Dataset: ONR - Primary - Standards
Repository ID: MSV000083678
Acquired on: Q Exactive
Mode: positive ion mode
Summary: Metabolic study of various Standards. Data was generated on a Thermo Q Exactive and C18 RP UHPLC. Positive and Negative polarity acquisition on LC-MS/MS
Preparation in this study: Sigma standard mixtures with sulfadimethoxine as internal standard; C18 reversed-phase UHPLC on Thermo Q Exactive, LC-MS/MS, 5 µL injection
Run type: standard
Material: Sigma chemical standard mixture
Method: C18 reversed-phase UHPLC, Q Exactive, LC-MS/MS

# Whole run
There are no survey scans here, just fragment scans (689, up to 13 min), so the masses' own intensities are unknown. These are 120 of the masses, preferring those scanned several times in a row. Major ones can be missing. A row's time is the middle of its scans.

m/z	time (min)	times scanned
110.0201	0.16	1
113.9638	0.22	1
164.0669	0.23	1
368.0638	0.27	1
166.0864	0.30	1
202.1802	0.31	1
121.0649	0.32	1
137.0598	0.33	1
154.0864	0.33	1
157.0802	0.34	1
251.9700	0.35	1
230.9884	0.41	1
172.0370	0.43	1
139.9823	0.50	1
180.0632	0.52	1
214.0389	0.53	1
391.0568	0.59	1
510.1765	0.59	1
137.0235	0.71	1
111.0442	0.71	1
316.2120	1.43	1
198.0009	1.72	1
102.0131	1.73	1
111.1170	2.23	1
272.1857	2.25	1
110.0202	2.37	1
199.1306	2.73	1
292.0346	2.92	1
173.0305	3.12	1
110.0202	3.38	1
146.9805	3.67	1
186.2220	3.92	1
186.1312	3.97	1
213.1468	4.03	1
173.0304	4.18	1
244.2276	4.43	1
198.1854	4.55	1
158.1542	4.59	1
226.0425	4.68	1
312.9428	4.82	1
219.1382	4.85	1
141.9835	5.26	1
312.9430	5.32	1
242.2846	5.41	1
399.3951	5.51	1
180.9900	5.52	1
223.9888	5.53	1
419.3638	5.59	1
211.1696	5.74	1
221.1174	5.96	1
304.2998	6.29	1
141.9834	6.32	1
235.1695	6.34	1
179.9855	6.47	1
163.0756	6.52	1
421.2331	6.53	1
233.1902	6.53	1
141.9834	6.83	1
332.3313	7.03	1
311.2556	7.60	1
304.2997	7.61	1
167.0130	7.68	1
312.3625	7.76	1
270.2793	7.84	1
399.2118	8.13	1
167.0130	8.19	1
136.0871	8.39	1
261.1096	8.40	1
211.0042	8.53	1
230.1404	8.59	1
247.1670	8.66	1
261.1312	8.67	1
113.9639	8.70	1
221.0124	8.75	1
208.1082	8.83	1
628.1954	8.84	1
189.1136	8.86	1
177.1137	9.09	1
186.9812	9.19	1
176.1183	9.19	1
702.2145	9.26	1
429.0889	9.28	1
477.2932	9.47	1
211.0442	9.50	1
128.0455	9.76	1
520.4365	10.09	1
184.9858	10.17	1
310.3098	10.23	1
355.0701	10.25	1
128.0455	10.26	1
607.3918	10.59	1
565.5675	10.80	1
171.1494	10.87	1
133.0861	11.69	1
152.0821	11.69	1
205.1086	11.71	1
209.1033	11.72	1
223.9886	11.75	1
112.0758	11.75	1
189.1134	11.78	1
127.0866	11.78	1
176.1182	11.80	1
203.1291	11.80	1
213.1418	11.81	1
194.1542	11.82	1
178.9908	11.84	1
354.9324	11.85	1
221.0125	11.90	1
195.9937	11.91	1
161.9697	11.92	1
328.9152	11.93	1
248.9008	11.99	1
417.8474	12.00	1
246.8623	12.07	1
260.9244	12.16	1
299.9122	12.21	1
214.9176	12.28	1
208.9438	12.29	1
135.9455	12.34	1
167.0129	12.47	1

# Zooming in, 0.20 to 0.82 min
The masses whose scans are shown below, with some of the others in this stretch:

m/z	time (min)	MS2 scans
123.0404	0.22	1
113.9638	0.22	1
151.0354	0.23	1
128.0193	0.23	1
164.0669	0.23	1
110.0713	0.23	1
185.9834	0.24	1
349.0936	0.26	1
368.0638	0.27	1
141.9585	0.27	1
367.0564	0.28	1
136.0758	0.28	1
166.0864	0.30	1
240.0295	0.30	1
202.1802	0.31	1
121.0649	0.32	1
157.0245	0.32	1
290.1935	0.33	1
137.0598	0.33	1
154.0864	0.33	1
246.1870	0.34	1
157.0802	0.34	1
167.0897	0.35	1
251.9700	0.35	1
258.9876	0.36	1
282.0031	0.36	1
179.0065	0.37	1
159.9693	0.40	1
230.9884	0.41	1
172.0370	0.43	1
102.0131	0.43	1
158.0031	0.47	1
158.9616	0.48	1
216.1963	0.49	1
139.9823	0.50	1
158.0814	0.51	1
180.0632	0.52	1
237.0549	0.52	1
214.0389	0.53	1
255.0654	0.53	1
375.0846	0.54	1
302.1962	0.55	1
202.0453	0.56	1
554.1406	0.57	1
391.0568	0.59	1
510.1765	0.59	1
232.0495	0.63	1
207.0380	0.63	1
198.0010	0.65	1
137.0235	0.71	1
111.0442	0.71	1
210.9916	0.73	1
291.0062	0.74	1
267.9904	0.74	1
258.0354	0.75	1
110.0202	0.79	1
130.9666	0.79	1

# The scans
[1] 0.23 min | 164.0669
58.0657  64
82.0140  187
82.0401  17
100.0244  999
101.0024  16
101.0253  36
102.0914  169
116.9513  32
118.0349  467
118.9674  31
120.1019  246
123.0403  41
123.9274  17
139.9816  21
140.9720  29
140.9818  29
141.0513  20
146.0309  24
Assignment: Reads as magnesium adduct ion (MgC6H10N3O+).

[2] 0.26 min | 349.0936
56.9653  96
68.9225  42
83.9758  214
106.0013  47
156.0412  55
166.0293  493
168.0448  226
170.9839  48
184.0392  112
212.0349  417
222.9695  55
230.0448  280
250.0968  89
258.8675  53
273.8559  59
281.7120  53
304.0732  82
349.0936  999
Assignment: Losses from the precursor: CH3NO to 304.0732. Ranked ion formulas (unconfirmed): C18H13N4O4+, score 0.36. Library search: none.

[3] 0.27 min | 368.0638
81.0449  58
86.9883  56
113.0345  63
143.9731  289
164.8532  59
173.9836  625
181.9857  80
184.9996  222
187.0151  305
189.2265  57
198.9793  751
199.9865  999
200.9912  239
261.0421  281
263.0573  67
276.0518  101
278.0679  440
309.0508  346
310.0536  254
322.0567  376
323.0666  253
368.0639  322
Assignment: No confident formula. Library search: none.

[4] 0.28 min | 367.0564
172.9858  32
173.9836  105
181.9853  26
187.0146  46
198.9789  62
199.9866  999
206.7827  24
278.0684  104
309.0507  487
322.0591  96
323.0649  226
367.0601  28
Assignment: Ranked ion formulas (unconfirmed): C9H21O11P2+, score 0.48. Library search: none.

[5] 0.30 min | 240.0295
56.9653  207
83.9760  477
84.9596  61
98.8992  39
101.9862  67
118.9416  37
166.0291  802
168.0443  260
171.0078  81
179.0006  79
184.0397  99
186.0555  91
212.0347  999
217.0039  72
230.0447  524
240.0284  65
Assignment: Losses from the precursor: CO to 212.0347, C2H2O3 to 166.0291. No confident formula. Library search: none.

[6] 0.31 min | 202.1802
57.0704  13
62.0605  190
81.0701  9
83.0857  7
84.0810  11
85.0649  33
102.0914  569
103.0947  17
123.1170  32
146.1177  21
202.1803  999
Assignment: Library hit: 4-Hydroxy-1-(2-hydroxyethyl)-2,2,6,6-tetramethylpiperidine; C11H23NO2; [M+H]+; C1(O)CC(C)(C)N(CCO)C(C)(C)C1.
Fragment ions: 202.1803: C11H24NO2+ (precursor) | 146.1177: C7H16NO2+ (loss of C4H8) | 123.1170: C9H15+ | 102.0914: C5H12NO+ (loss of C6H12O) | 85.0649: C5H9O+ (loss of C6H15NO) | 84.0810: C5H10N+ tetrahydropyridinium (piperidine type) | 83.0857: C6H11+ (loss of C5H13NO2) | 81.0701: C6H9+ | 62.0605: C2H8NO+ (loss of C9H16O)

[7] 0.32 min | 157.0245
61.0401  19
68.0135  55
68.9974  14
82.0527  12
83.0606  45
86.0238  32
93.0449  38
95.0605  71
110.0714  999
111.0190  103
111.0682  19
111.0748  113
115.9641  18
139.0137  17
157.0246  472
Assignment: C5H5N2O4+; most likely C5H4N2O4 as [M+H]+. No structure assigned. Some main peaks are unassigned, so the spectrum may be mixed.

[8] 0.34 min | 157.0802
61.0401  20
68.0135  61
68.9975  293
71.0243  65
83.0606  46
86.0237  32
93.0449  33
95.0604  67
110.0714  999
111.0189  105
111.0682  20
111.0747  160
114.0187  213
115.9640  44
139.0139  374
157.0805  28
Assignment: No confident formula. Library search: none.

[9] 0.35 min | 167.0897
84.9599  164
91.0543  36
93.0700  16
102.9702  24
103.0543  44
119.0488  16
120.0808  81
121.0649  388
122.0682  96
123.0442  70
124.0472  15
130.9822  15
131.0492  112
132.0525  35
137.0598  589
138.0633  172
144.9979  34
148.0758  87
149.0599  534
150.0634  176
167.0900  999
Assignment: [M+H]+ of C9H11NO2; best candidate, uncertain: Norsalsolinol, Oc1cc2c(cc1O)CNCC2. Likely class: Tetrahydroisoquinolines. The selected precursor is its M+1 isotope peak.

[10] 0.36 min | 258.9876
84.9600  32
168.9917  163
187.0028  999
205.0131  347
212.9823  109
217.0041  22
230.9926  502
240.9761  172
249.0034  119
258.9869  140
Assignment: Losses from the precursor: H2O to 240.9761, CO to 230.9926, CH2O2 to 212.9823. Ranked ion formulas (unconfirmed): C6H9KN2O5P+, score 0.23. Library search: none.

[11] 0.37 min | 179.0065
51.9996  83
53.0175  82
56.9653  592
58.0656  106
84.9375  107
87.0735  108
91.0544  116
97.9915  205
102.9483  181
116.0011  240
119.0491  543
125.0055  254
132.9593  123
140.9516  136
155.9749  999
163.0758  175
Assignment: Appears at about the same time as scan 7, and the two masses fit one molecule, C5H4N2O4, as [M+H]+ there and [M+Na]+ here. So this ion is probably C5H4N2NaO4+.

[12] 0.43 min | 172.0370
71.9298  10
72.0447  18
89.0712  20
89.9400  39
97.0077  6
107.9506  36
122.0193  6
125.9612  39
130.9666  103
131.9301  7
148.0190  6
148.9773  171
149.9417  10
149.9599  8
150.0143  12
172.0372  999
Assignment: Likely inorganic or metal-containing ion.

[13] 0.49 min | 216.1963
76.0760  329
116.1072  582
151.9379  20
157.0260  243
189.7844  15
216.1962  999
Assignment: C12H26NO2+; most likely C12H25NO2 as [M+H]+. No structure assigned.
Fragment ions: 216.1962: C12H26NO2+ (precursor) | 116.1072: C6H14NO+ (loss of C6H12O) | 76.0760: C3H10NO+ (loss of C9H16O)
Ranked candidates for C12H25NO2 [M+H]+: 1-(2-hydroxypropyl)-2,2,6,6-tetramethylpiperidin-4-ol, CC(O)CN1C(C)(C)CC(O)CC1(C)C (0.46) | 1-(2-methoxyethyl)-2,2,6,6-tetramethylpiperidin-4-ol, COCCN1C(C)(C)CC(O)CC1(C)C (0.04) | 1-(3-hydroxypropyl)-2,2,6,6-tetramethylpiperidin-4-ol, CC1(C)CC(O)CC(C)(C)N1CCCO (in silico) (0.04) | 2,2,6,6-tetramethyl-1-propan-2-yloxypiperidin-4-ol, CC(C)ON1C(C)(C)CC(O)CC1(C)C (0.03) | other (0.43)

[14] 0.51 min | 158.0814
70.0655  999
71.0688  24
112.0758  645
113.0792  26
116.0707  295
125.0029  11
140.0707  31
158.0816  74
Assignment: Likely N-acetylproline, CC(=O)N1CCCC1C(=O)O (C7H11NO3, [M+H]+). Likely class: Carboxylic acids and derivatives.
Fragment ions: 158.0816: C7H12NO3+ (precursor) | 116.0707: C5H10NO2+ (loss of C2H2O) | 112.0758: C6H10NO+ (loss of CH2O2) | 70.0655: C4H8N+ pyrrolinium (proline/pyrrolidine immonium)
Ranked candidates for C7H11NO3 [M+H]+: N-acetylproline, CC(=O)N1CCCC1C(=O)O (0.82) | other (0.18)

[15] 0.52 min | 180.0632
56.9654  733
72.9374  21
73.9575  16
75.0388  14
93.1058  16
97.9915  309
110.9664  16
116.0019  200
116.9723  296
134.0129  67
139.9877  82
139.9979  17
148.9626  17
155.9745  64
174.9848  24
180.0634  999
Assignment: Appears at about the same time as scan 14, and together they fit one molecule, C7H11NO3, as [M+H]+ there and [M+Na]+ here. So this ion is probably C7H11NNaO3+.

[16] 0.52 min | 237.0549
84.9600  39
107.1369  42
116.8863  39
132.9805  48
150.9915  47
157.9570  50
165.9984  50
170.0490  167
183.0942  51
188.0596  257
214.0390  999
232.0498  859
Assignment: Likely metal adduct ion.

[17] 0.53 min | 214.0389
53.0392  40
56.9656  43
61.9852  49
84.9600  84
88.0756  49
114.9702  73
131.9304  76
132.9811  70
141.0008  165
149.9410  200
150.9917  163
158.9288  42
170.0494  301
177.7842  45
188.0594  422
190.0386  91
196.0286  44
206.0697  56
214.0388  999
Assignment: Losses from the precursor: H2O to 196.0286, CO2 to 170.0494. No confident formula. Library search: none.

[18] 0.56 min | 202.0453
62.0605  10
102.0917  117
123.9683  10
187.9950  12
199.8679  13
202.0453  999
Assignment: Appears at about the same time as scan 14, and together they fit one molecule, C7H11NO3, as [M+H]+ there and [M+2Na-H]+ here. Going by this scan only: No confident formula. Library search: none.

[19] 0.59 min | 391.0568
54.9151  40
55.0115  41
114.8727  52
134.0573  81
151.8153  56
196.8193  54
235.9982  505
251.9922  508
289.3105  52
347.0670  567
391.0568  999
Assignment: Losses from the precursor: CO2 to 347.0670. Ranked ion formulas (unconfirmed): C20H11N2O7+, score 0.16. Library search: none.

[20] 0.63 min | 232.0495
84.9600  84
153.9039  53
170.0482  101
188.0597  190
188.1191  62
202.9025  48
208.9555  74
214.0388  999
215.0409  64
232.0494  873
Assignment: Losses from the precursor: H2O to 214.0388, CO2 to 188.0597. No confident formula. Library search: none.

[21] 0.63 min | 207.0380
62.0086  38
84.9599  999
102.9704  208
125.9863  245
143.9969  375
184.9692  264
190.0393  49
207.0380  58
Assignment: Likely inorganic or metal-containing ion.

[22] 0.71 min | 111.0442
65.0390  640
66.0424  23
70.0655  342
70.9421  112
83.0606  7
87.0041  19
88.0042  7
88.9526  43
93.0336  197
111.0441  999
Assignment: Losses from the precursor: H2O to 93.0336, CH2O2 to 65.0390. No confident formula. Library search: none.

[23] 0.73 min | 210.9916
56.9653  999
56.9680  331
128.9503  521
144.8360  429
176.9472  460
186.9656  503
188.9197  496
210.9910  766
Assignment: Likely inorganic or metal-containing ion.

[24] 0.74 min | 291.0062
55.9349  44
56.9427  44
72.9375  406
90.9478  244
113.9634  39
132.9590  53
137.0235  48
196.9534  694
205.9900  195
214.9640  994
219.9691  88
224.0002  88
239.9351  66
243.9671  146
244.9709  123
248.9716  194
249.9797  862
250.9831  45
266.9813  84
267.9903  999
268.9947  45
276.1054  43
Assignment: Likely inorganic or metal-containing ion.

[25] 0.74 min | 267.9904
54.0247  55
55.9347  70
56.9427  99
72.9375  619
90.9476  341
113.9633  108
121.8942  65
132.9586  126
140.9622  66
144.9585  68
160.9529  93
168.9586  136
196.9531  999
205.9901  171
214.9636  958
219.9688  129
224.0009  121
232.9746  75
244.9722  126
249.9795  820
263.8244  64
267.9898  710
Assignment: Likely inorganic or metal-containing ion.

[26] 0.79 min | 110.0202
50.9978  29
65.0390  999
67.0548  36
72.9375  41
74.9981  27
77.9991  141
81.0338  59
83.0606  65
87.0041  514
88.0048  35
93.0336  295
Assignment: Likely inorganic or metal-containing ion. This scan alone may not settle the call.

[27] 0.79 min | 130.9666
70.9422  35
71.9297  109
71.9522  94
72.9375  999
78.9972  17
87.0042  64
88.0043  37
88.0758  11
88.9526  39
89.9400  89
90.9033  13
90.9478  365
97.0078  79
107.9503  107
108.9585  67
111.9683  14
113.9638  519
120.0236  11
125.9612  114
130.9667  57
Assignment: Likely inorganic or metal-containing ion.

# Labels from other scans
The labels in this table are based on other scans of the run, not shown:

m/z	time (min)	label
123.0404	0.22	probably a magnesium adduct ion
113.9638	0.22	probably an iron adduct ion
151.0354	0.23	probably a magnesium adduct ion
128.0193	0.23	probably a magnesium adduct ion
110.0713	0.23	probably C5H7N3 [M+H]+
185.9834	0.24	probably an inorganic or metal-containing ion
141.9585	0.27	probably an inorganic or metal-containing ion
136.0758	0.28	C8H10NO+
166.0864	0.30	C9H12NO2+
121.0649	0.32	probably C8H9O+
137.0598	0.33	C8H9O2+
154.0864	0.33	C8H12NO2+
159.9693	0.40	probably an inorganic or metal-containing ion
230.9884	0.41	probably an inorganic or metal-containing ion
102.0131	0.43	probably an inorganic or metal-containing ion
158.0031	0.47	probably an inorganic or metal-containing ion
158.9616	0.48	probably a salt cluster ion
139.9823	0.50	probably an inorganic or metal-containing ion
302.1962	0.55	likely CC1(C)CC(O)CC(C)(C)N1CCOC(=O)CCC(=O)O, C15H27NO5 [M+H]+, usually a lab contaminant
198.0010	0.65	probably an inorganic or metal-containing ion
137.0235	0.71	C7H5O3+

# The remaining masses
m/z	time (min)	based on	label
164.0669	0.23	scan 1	probably a magnesium adduct ion
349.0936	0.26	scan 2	unknown
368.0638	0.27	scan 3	unknown
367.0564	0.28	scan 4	unknown
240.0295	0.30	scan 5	unknown
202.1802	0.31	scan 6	putatively 4-Hydroxy-1-(2-hydroxyethyl)-2,2,6,6-tetramethylpiperidine, C11H23NO2 [M+H]+, usually a lab contaminant
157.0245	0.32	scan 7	probably C5H4N2O4 [M+H]+ (the spectrum may be mixed)
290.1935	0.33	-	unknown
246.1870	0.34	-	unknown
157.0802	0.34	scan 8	unknown
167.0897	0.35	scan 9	perhaps an isotope peak of C9H12NO2+
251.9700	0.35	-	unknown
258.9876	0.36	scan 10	unknown
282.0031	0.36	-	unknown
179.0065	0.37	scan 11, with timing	probably [M+Na]+ of the molecule that gives 157.0245 (C5H4N2O4)
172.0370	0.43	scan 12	probably an inorganic or metal-containing ion
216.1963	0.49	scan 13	probably C12H25NO2 [M+H]+
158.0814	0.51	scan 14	likely N-acetylproline, C7H11NO3 [M+H]+
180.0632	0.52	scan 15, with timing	probably [M+Na]+ of the molecule that gives 158.0814 (likely N-acetylproline)
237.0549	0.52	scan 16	probably a metal adduct ion
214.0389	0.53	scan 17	unknown
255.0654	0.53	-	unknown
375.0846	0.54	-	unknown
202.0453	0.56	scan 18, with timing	probably [M+2Na-H]+ of the molecule that gives 158.0814 (likely N-acetylproline)
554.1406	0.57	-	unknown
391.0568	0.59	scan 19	unknown
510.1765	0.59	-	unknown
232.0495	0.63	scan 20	unknown
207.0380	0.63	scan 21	probably an inorganic or metal-containing ion
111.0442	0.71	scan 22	unknown
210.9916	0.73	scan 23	probably an inorganic or metal-containing ion
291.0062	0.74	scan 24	probably an inorganic or metal-containing ion
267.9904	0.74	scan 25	probably an inorganic or metal-containing ion
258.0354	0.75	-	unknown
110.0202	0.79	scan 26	probably an inorganic or metal-containing ion
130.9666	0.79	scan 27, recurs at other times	probably an inorganic or metal-containing ion (perhaps background, or a peak's tail)

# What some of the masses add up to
- At 0.32 min, 2 masses probably come from one molecule, C5H4N2O4: 157.0245 [M+H]+ and 179.0065 [M+Na]+.
- At 0.51 min, 3 masses probably come from one molecule, likely N-acetylproline (C7H11NO3): 158.0814 [M+H]+, 180.0632 [M+Na]+ and 202.0453 [M+2Na-H]+.